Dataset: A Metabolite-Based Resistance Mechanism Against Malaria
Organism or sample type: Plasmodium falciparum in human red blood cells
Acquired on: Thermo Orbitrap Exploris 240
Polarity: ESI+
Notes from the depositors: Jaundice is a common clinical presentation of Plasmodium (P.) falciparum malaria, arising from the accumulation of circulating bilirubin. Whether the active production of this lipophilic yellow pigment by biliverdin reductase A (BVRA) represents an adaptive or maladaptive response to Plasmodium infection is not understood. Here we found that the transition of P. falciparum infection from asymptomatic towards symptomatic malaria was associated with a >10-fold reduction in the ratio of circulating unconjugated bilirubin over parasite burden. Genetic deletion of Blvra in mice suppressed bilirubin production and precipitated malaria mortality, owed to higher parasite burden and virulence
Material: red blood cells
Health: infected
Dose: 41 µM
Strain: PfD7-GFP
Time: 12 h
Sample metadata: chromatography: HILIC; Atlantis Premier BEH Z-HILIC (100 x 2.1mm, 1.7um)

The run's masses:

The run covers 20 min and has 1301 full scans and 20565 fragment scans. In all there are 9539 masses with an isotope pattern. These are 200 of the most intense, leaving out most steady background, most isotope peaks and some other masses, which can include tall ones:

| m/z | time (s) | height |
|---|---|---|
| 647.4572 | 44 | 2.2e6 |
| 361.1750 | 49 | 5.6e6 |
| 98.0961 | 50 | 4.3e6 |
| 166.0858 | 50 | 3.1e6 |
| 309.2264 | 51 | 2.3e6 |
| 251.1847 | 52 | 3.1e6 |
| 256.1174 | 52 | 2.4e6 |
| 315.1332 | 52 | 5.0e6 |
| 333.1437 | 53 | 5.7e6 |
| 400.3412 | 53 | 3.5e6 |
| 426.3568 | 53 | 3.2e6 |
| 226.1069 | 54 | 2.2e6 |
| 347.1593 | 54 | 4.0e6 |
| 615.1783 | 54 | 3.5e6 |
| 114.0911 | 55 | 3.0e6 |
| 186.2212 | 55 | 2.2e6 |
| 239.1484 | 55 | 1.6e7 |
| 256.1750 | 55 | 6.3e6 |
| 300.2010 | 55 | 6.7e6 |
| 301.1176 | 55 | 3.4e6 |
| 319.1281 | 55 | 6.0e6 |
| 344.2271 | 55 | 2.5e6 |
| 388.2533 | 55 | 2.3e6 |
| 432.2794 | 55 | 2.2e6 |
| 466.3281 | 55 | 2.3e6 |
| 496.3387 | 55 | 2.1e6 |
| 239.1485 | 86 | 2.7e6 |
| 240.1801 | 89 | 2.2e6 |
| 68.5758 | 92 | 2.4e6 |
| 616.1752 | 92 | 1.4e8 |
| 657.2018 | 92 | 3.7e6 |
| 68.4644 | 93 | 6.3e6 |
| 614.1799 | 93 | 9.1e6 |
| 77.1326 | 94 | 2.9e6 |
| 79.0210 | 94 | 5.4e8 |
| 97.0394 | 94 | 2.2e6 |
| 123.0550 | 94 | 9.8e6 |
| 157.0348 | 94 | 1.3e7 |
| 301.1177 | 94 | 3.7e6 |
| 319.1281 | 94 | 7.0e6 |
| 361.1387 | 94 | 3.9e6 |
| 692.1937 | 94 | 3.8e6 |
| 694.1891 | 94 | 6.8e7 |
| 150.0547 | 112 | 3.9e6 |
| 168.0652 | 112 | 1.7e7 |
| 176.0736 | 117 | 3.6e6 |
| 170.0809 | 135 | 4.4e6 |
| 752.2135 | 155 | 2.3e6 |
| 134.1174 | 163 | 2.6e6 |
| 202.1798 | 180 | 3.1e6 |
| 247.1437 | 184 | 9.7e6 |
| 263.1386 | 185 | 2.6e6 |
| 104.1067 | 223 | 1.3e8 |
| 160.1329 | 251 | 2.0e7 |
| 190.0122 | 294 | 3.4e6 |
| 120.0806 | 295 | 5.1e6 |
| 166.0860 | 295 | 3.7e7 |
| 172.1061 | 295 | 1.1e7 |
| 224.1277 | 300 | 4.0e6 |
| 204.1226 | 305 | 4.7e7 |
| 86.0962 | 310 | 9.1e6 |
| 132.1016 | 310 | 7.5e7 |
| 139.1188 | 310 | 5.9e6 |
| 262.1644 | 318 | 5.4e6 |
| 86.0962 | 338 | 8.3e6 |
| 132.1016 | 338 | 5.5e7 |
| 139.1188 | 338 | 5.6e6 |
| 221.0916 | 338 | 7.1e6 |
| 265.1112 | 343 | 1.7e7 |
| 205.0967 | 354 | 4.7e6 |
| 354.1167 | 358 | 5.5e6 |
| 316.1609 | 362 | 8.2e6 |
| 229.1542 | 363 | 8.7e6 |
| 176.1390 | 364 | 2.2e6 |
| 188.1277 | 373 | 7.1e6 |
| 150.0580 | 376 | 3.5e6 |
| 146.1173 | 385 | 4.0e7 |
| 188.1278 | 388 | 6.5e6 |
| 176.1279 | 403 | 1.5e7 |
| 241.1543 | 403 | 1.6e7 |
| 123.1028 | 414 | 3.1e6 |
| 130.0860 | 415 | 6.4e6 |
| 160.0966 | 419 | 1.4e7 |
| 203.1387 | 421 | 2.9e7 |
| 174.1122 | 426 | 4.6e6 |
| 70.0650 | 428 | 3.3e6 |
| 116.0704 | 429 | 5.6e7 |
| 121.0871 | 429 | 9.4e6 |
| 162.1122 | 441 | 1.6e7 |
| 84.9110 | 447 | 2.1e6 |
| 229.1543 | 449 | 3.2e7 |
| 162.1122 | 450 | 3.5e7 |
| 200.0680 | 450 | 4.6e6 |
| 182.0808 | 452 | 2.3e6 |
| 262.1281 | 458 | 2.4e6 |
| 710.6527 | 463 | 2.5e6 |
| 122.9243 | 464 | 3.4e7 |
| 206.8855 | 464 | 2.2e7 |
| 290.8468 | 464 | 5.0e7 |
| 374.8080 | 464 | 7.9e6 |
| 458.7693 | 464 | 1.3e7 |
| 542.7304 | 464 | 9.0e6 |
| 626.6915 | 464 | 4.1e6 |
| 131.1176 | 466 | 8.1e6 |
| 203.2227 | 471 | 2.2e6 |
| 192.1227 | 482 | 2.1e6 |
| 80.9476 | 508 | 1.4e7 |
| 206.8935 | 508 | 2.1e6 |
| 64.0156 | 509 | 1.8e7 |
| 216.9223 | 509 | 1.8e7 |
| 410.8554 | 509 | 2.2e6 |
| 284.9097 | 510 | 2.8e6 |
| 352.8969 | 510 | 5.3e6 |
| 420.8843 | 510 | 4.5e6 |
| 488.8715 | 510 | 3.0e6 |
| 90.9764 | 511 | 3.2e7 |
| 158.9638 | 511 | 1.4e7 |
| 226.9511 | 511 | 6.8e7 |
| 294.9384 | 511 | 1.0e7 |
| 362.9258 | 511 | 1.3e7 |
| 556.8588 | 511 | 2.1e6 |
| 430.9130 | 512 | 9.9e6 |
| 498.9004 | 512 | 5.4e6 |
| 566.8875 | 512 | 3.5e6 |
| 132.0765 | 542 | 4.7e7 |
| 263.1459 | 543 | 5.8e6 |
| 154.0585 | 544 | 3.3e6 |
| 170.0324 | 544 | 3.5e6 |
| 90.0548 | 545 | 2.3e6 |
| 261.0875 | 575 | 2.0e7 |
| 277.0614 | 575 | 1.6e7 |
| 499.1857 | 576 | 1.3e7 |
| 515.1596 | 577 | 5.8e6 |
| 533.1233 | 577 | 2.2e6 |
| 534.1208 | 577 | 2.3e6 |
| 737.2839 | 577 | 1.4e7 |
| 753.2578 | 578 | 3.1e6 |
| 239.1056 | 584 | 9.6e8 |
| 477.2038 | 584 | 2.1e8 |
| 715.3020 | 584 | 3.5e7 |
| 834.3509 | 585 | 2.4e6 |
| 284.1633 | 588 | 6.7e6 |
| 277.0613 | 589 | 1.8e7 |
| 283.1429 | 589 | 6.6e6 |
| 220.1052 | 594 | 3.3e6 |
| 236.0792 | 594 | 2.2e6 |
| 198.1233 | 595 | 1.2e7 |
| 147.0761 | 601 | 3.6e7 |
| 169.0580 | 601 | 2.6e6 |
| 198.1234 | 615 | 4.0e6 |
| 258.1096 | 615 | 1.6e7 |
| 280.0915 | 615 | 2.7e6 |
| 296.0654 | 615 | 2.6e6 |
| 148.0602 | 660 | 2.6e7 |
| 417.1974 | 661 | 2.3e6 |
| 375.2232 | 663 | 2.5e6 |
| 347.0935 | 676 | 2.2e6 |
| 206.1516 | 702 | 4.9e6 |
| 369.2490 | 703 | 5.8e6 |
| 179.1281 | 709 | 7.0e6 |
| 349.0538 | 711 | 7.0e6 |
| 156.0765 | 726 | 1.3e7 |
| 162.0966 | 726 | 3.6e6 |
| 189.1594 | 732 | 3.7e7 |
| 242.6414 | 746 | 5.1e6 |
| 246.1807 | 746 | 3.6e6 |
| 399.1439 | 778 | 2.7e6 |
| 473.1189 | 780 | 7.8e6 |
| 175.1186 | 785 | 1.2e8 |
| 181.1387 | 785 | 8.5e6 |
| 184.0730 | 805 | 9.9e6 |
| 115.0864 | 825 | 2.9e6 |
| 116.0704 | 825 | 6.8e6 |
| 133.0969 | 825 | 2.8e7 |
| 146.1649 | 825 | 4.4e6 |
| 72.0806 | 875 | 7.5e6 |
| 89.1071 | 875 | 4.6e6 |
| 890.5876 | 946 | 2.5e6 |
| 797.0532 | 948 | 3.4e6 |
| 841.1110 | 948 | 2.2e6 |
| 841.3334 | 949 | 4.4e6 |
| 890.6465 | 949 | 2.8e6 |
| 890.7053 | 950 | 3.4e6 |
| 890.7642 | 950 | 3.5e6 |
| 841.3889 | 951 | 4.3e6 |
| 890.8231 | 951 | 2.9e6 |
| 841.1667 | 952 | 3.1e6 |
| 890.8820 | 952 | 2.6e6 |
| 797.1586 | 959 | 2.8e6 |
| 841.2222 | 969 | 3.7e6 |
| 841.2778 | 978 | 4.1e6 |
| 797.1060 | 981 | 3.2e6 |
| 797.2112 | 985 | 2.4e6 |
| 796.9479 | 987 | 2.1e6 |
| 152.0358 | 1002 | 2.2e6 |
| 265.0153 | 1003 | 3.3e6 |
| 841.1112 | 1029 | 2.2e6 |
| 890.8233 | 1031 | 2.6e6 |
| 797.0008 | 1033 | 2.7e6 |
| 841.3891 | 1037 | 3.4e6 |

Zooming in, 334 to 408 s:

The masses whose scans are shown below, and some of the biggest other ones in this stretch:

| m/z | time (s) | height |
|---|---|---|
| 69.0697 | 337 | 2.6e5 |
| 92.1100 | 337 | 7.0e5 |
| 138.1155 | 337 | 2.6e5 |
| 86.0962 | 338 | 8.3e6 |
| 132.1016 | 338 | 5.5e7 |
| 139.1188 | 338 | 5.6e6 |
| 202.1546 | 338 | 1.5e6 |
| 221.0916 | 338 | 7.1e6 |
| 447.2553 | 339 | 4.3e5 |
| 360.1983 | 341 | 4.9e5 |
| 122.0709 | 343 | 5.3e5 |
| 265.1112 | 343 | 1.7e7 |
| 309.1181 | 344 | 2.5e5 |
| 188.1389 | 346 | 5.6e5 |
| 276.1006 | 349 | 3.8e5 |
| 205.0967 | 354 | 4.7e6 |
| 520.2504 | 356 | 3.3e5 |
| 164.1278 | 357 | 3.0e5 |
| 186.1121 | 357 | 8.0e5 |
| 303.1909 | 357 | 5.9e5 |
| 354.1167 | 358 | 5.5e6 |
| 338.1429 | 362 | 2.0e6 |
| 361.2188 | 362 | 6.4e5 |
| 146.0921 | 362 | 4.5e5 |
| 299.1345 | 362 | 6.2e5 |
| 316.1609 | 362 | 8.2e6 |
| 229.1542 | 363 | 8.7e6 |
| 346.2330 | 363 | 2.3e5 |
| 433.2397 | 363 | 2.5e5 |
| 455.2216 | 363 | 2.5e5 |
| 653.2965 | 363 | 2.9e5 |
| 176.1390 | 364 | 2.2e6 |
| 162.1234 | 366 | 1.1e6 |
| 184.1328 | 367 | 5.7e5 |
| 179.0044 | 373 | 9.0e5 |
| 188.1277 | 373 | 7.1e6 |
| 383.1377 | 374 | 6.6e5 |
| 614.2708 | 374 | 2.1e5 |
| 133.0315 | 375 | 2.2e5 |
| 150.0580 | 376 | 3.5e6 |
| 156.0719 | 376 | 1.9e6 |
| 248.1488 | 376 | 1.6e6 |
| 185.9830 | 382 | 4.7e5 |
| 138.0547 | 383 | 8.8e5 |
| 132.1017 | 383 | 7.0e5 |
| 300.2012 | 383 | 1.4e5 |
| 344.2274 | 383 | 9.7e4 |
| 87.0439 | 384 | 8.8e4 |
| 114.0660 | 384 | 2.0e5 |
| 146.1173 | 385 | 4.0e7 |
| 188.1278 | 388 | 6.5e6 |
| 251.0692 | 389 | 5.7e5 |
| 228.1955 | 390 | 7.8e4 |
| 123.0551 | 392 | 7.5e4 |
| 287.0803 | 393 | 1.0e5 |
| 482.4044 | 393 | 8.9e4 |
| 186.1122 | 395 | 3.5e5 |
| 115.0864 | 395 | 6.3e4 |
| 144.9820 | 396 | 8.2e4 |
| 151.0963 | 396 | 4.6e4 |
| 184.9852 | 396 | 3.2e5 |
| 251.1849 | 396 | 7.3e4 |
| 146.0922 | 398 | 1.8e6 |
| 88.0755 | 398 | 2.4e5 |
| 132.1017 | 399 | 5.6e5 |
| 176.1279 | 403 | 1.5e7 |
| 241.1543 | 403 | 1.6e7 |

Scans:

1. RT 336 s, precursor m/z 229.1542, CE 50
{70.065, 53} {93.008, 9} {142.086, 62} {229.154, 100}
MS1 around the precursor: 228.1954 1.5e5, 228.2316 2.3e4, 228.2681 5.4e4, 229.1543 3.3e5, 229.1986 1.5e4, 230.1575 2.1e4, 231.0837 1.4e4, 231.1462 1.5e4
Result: Ion C11H21N2O3+, likely [M+H]+ of C11H20N2O3; structure open. (p = 0.82) Class: Carboxylic acids and derivatives.

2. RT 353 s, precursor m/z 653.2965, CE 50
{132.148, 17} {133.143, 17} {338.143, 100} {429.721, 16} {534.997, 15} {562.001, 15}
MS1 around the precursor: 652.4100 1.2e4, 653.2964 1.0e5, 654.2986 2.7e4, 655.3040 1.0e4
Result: Ion C24H42N10NaO10+, likely [2M+Na]+ of C12H21N5O5; structure open. Another ion of the same compound would help confirm this. (p = 0.90)

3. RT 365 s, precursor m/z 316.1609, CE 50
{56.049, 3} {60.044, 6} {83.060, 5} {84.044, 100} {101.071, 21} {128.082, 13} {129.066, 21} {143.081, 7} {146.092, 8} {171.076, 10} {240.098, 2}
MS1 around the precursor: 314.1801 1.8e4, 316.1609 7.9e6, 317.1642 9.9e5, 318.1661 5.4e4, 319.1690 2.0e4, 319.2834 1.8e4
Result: Comes out with scan 2, and together they fit one molecule, C12H21N5O5, as [2M+Na]+ there and [M+H]+ here. [M+H]+ of C12H21N5O5; probably N2-Acetyl-glutaminyl-glutamamide, CC(=O)NC(CCC(N)=O)C(=O)NC(CCC(N)=O)C(N)=O or a near isomer. (p = 0.78) Class: Carboxylic acids and derivatives.

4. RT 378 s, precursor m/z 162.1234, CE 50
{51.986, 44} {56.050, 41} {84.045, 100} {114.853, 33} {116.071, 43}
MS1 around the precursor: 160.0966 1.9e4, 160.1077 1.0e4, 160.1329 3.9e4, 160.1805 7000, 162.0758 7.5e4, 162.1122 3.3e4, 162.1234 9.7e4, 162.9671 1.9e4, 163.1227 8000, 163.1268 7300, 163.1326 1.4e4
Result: Composition C6H16N3O2+; not identified further. (p = 0.95)

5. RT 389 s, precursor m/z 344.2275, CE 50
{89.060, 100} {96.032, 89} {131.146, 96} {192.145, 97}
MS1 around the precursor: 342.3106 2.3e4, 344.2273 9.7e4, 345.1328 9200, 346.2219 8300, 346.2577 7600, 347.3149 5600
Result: Tentatively heptaethylene glycol, OCCOCCOCCOCCOCCOCCOCCO (C14H30O8, [M+NH4]+).

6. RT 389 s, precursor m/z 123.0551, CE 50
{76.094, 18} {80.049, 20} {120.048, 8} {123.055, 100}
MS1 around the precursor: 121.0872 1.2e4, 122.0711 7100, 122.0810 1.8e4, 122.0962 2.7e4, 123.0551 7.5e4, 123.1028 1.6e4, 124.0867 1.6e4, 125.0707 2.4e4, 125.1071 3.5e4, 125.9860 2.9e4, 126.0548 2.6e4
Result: Ion C6H7N2O+, likely [M+H]+ of C6H6N2O; structure open.

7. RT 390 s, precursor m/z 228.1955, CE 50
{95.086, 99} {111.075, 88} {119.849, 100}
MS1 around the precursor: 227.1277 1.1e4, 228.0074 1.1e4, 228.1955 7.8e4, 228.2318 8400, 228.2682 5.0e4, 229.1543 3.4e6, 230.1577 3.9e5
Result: Ion formula probably C13H26NO2+.

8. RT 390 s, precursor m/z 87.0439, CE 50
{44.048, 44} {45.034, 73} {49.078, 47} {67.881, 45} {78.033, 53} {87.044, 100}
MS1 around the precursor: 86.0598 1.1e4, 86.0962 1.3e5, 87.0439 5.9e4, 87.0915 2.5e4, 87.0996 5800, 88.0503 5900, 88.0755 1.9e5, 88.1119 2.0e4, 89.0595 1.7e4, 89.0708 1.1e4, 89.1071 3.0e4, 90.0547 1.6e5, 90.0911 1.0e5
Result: Ion C4H7O2+, likely [M+H]+ of C4H6O2; structure open. Much of the strong signal is not assigned to this ion.

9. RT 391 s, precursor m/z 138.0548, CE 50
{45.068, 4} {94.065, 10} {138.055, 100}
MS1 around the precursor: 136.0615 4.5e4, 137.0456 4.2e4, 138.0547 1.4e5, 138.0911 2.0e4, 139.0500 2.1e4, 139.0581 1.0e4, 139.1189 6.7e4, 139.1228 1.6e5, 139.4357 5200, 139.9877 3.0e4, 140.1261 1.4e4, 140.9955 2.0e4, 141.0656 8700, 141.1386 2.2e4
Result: Composition C7H8NO2+; not identified further. This scan alone may not settle the call. (p = 0.98)

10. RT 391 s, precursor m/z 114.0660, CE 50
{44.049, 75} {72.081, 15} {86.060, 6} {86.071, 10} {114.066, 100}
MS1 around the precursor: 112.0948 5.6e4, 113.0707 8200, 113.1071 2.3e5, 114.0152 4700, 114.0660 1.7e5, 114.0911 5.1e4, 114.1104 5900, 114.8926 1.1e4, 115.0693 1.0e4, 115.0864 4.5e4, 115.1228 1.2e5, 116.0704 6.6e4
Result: Likely Creatinine, CN1CC(=O)NC1=N (C4H7N3O, [M+H]+). (p = 0.87). Class: Carboxylic acids and derivatives.
Candidates for C4H7N3O [M+H]+, with the chance of each: Creatinine, CN1CC(=O)NC1=N 0.87 | something else 0.13

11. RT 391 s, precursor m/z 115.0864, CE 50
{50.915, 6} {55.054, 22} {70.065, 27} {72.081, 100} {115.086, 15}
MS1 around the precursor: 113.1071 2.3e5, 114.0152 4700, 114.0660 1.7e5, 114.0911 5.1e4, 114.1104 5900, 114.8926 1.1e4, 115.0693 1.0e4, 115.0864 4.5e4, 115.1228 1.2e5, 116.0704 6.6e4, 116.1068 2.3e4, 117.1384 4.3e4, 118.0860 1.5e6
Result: Ion C5H11N2O+, likely [M+H]+ of C5H10N2O; structure open. (p = 0.90) The spectrum may be mixed.

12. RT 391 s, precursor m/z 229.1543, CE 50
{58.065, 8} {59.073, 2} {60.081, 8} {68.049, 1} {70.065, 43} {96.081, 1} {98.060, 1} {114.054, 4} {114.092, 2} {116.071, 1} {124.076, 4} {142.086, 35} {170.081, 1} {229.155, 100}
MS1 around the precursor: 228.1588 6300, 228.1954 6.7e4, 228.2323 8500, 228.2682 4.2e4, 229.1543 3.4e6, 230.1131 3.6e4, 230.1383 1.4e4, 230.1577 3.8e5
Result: Tentatively Tmap, CC(C(=O)N1CCCC1C(=O)[O-])[N+](C)(C)C (C11H21N2O3, [M]+). (p = 0.70). Class: Carboxylic acids and derivatives.
Candidates for C11H20N2O3 [M]+, with the chance of each: Tmap, CC(C(=O)N1CCCC1C(=O)[O-])[N+](C)(C)C 0.70 | something else 0.30

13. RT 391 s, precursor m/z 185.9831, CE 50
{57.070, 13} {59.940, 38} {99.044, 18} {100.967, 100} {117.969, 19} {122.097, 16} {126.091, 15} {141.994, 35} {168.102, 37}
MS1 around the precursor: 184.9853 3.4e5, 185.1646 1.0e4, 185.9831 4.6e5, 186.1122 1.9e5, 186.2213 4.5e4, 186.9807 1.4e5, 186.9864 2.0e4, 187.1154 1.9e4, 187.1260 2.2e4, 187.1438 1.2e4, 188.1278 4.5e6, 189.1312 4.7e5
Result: Reads as inorganic or metal-containing ion. (p = 0.80)

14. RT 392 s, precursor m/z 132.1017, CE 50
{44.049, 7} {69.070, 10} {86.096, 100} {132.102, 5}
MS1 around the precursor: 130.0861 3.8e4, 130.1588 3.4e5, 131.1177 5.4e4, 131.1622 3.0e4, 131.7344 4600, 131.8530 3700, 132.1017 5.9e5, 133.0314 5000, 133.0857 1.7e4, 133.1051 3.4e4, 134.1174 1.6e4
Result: [M+H]+ of C6H13NO2; probably Leucine, CC(C)CC(N)C(=O)O or a near isomer. (p = 0.82) Class: Carboxylic acids and derivatives.

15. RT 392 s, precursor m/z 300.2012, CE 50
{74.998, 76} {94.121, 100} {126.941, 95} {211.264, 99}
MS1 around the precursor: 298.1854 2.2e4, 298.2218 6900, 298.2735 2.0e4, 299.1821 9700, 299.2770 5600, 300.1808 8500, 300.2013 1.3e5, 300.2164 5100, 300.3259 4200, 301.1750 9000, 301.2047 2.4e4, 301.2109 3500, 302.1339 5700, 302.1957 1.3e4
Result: Composition C12H30NO7+; not identified further. This scan alone may not settle the call. Much of the strong signal is not assigned to this ion.

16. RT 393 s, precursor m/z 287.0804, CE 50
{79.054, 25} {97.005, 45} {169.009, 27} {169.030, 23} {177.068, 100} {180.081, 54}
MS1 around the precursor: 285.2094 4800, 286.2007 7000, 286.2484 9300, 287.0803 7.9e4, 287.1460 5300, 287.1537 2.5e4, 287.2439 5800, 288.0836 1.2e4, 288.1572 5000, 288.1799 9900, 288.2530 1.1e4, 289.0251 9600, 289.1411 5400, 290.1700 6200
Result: Tentatively CCC1(COP(C)(=O)OC)COP(C)(=O)OC1 (C9H20O6P2, [M+H]+). This scan alone may not settle the call. (p = 0.65).
Candidates for C9H20O6P2 [M+H]+, with the chance of each: CCC1(COP(C)(=O)OC)COP(C)(=O)OC1 0.65 | something else 0.35

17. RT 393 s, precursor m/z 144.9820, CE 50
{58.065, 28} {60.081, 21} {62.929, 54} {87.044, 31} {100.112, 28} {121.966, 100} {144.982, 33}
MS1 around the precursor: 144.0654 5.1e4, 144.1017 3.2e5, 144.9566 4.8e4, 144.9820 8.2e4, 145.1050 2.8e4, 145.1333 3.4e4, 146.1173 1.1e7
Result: Reads as inorganic or metal-containing ion. This scan alone may not settle the call. (p = 0.78) The spectrum may be mixed.

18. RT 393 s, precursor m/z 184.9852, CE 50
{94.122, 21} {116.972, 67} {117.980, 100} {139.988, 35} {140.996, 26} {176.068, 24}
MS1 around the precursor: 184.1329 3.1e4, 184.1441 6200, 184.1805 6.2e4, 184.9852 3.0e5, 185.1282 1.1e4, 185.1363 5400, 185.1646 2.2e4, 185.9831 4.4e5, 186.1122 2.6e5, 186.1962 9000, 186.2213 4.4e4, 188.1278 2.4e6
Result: Reads as inorganic or metal-containing ion. (p = 0.80)

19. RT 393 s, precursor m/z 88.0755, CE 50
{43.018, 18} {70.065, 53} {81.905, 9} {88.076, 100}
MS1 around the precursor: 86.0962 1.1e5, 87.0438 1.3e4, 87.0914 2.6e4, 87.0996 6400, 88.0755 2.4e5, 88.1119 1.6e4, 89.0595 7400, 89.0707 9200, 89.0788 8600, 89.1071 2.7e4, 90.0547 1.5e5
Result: Ion C4H10NO+, likely [M+H]+ of C4H9NO; structure open. (p = 0.84).
Candidates for C4H9NO [M+H]+, with the chance of each: 2-(1-Aziridinyl)ethanol, OCCN1CC1 0.16 | 1-(methylamino)prop-2-en-1-ol, C=CC(O)NC 0.03 | something else 0.81

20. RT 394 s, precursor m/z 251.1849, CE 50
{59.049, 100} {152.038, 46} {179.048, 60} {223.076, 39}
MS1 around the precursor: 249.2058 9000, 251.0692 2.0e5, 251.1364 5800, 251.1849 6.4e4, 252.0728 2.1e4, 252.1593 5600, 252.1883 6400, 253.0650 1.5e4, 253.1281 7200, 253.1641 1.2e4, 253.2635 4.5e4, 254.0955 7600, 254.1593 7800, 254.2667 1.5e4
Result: Ion formula probably C12H27O5+. This scan alone may not settle the call. The spectrum may be mixed.

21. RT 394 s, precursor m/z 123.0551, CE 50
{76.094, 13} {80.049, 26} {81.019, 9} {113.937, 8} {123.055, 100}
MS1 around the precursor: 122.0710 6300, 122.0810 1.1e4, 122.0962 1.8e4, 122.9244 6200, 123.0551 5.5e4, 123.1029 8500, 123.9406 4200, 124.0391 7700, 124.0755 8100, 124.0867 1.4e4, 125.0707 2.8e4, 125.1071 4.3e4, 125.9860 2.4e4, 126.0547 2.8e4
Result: Ion C6H7N2O+, likely [M+H]+ of C6H6N2O; structure open.

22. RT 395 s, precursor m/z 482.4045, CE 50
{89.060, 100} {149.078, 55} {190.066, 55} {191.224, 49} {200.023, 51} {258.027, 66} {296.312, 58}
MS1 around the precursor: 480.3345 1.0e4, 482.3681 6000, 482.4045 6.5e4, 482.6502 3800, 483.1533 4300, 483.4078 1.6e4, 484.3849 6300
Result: Ion formula probably C25H56NO7+. This scan alone may not settle the call. Much of the strong signal is not assigned to this ion.

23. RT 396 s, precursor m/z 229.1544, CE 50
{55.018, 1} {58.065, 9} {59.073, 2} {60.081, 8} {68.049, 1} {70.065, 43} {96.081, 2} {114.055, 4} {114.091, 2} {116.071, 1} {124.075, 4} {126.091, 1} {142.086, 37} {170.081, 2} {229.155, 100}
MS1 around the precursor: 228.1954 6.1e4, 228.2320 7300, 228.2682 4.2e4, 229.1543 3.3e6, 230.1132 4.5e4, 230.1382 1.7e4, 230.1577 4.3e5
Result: Tentatively Tmap, CC(C(=O)N1CCCC1C(=O)[O-])[N+](C)(C)C (C11H21N2O3, [M]+). (p = 0.70). Class: Carboxylic acids and derivatives.
Candidates for C11H20N2O3 [M]+, with the chance of each: Tmap, CC(C(=O)N1CCCC1C(=O)[O-])[N+](C)(C)C 0.70 | something else 0.30

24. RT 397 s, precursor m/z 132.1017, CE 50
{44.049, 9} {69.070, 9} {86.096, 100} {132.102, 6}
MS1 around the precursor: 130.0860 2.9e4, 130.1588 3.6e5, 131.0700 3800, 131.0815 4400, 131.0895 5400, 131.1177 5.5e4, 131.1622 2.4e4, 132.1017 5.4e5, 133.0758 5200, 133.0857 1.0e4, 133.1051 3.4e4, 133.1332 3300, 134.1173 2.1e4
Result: [M+H]+ of C6H13NO2; probably Leucine, CC(C)CC(N)C(=O)O or a near isomer. (p = 0.82) Class: Carboxylic acids and derivatives.

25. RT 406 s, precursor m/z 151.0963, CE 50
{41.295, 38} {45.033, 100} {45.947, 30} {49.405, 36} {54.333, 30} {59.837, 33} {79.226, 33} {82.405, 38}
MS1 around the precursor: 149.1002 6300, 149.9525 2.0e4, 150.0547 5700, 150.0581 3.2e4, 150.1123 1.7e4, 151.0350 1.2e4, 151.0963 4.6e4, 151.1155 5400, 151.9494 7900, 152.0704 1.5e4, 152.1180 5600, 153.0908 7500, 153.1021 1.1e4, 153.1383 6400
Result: Composition C6H15O4+; not identified further. This scan alone may not settle the call. Much of the strong signal is not assigned to this ion.

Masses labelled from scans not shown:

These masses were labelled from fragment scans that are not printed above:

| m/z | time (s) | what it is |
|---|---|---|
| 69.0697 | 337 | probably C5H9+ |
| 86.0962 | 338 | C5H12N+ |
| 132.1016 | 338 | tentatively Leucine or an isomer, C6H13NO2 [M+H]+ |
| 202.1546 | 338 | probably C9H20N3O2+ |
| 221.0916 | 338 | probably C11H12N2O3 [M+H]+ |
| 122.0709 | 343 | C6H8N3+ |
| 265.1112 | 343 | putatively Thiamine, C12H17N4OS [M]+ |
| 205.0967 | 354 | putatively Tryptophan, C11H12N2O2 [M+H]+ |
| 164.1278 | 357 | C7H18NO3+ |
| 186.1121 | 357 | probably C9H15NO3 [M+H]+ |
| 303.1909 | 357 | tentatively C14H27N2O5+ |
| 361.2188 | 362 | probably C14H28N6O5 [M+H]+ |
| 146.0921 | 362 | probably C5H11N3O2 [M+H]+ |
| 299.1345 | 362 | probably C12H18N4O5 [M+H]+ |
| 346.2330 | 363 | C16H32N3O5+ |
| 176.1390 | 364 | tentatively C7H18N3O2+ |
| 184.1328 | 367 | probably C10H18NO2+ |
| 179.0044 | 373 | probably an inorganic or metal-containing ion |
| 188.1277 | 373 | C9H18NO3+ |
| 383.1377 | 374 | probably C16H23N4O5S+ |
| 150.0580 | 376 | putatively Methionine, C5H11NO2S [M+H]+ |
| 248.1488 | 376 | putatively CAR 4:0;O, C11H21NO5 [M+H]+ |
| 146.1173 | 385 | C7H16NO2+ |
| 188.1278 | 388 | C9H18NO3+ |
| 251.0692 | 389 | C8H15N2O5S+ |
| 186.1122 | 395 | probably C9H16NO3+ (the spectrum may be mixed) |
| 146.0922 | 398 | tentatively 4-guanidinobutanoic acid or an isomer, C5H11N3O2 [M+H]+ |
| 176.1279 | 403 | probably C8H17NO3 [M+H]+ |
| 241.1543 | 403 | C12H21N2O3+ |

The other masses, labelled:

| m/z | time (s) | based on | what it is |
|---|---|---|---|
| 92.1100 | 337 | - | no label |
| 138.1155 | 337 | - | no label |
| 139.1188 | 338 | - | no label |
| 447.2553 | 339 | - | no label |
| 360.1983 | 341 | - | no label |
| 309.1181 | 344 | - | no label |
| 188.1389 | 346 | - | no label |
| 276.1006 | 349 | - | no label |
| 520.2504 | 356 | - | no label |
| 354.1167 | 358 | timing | probably [M+K]+ of the molecule that gives 316.1609 (likely N2-Acetyl-glutaminyl-glutamamide or an isomer) |
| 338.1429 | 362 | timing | probably [M+Na]+ of the molecule that gives 316.1609 (likely N2-Acetyl-glutaminyl-glutamamide or an isomer) |
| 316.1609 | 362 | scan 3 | likely N2-Acetyl-glutaminyl-glutamamide or an isomer, C12H21N5O5 [M+H]+ |
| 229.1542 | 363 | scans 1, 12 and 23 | tentatively Tmap, C11H21N2O3 [M]+ |
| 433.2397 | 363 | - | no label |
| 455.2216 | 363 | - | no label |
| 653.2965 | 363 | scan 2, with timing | probably [2M+Na]+ of the molecule that gives 316.1609 (likely N2-Acetyl-glutaminyl-glutamamide or an isomer) |
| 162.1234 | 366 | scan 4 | C6H16N3O2+ |
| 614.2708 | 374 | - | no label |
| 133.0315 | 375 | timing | probably [M+H-NH3]+ of the molecule that gives 150.0580 (putatively Methionine) |
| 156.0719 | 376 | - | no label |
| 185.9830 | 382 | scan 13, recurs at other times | probably an inorganic or metal-containing ion (perhaps background, or a peak's tail) |
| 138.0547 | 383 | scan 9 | probably C7H8NO2+ |
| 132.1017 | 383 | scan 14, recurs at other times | likely Leucine or an isomer, C6H13NO2 [M+H]+ (perhaps background, or a peak's tail) |
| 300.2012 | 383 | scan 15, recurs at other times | probably C12H30NO7+ (the spectrum may be mixed) (perhaps background, or a peak's tail) |
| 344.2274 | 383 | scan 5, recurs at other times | tentatively heptaethylene glycol, C14H30O8 [M+NH4]+, usually a lab contaminant (perhaps background, or a peak's tail) |
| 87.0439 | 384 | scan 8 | probably C4H6O2 [M+H]+ (the spectrum may be mixed) |
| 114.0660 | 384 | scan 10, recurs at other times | likely Creatinine, C4H7N3O [M+H]+ (perhaps background, or a peak's tail) |
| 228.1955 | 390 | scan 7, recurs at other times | tentatively C13H26NO2+ (perhaps background, or a peak's tail) |
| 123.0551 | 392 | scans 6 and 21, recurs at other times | probably C6H6N2O [M+H]+ (perhaps background, or a peak's tail) |
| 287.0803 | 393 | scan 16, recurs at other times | tentatively CCC1(COP(C)(=O)OC)COP(C)(=O)OC1, C9H20O6P2 [M+H]+, usually a lab contaminant (perhaps background, or a peak's tail) |
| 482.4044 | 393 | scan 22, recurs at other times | tentatively C25H56NO7+ (the spectrum may be mixed) (perhaps background, or a peak's tail) |
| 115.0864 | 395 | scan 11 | probably C5H10N2O [M+H]+ (the spectrum may be mixed) |
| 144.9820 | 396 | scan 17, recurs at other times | probably an inorganic or metal-containing ion (perhaps background, or a peak's tail) |
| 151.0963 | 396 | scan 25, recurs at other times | probably C6H15O4+ (the spectrum may be mixed) (perhaps background, or a peak's tail) |
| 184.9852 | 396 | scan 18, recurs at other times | probably an inorganic or metal-containing ion (perhaps background, or a peak's tail) |
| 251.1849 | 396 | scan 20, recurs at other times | tentatively C12H27O5+ (the spectrum may be mixed) (perhaps background, or a peak's tail) |
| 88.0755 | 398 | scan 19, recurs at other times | probably C4H9NO [M+H]+ (perhaps background, or a peak's tail) |
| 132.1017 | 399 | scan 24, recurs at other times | likely Leucine or an isomer, C6H13NO2 [M+H]+ (perhaps background, or a peak's tail) |

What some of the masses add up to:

- At 362 s, 4 masses probably come from one molecule, likely N2-Acetyl-glutaminyl-glutamamide or an isomer (C12H21N5O5): 316.1609 [M+H]+, 338.1429 [M+Na]+, 354.1167 [M+K]+ and 653.2965 [2M+Na]+.
- At 376 s, 2 masses probably come from one molecule, putatively Methionine (C5H11NO2S): 150.0580 [M+H]+ and 133.0315 [M+H-NH3]+.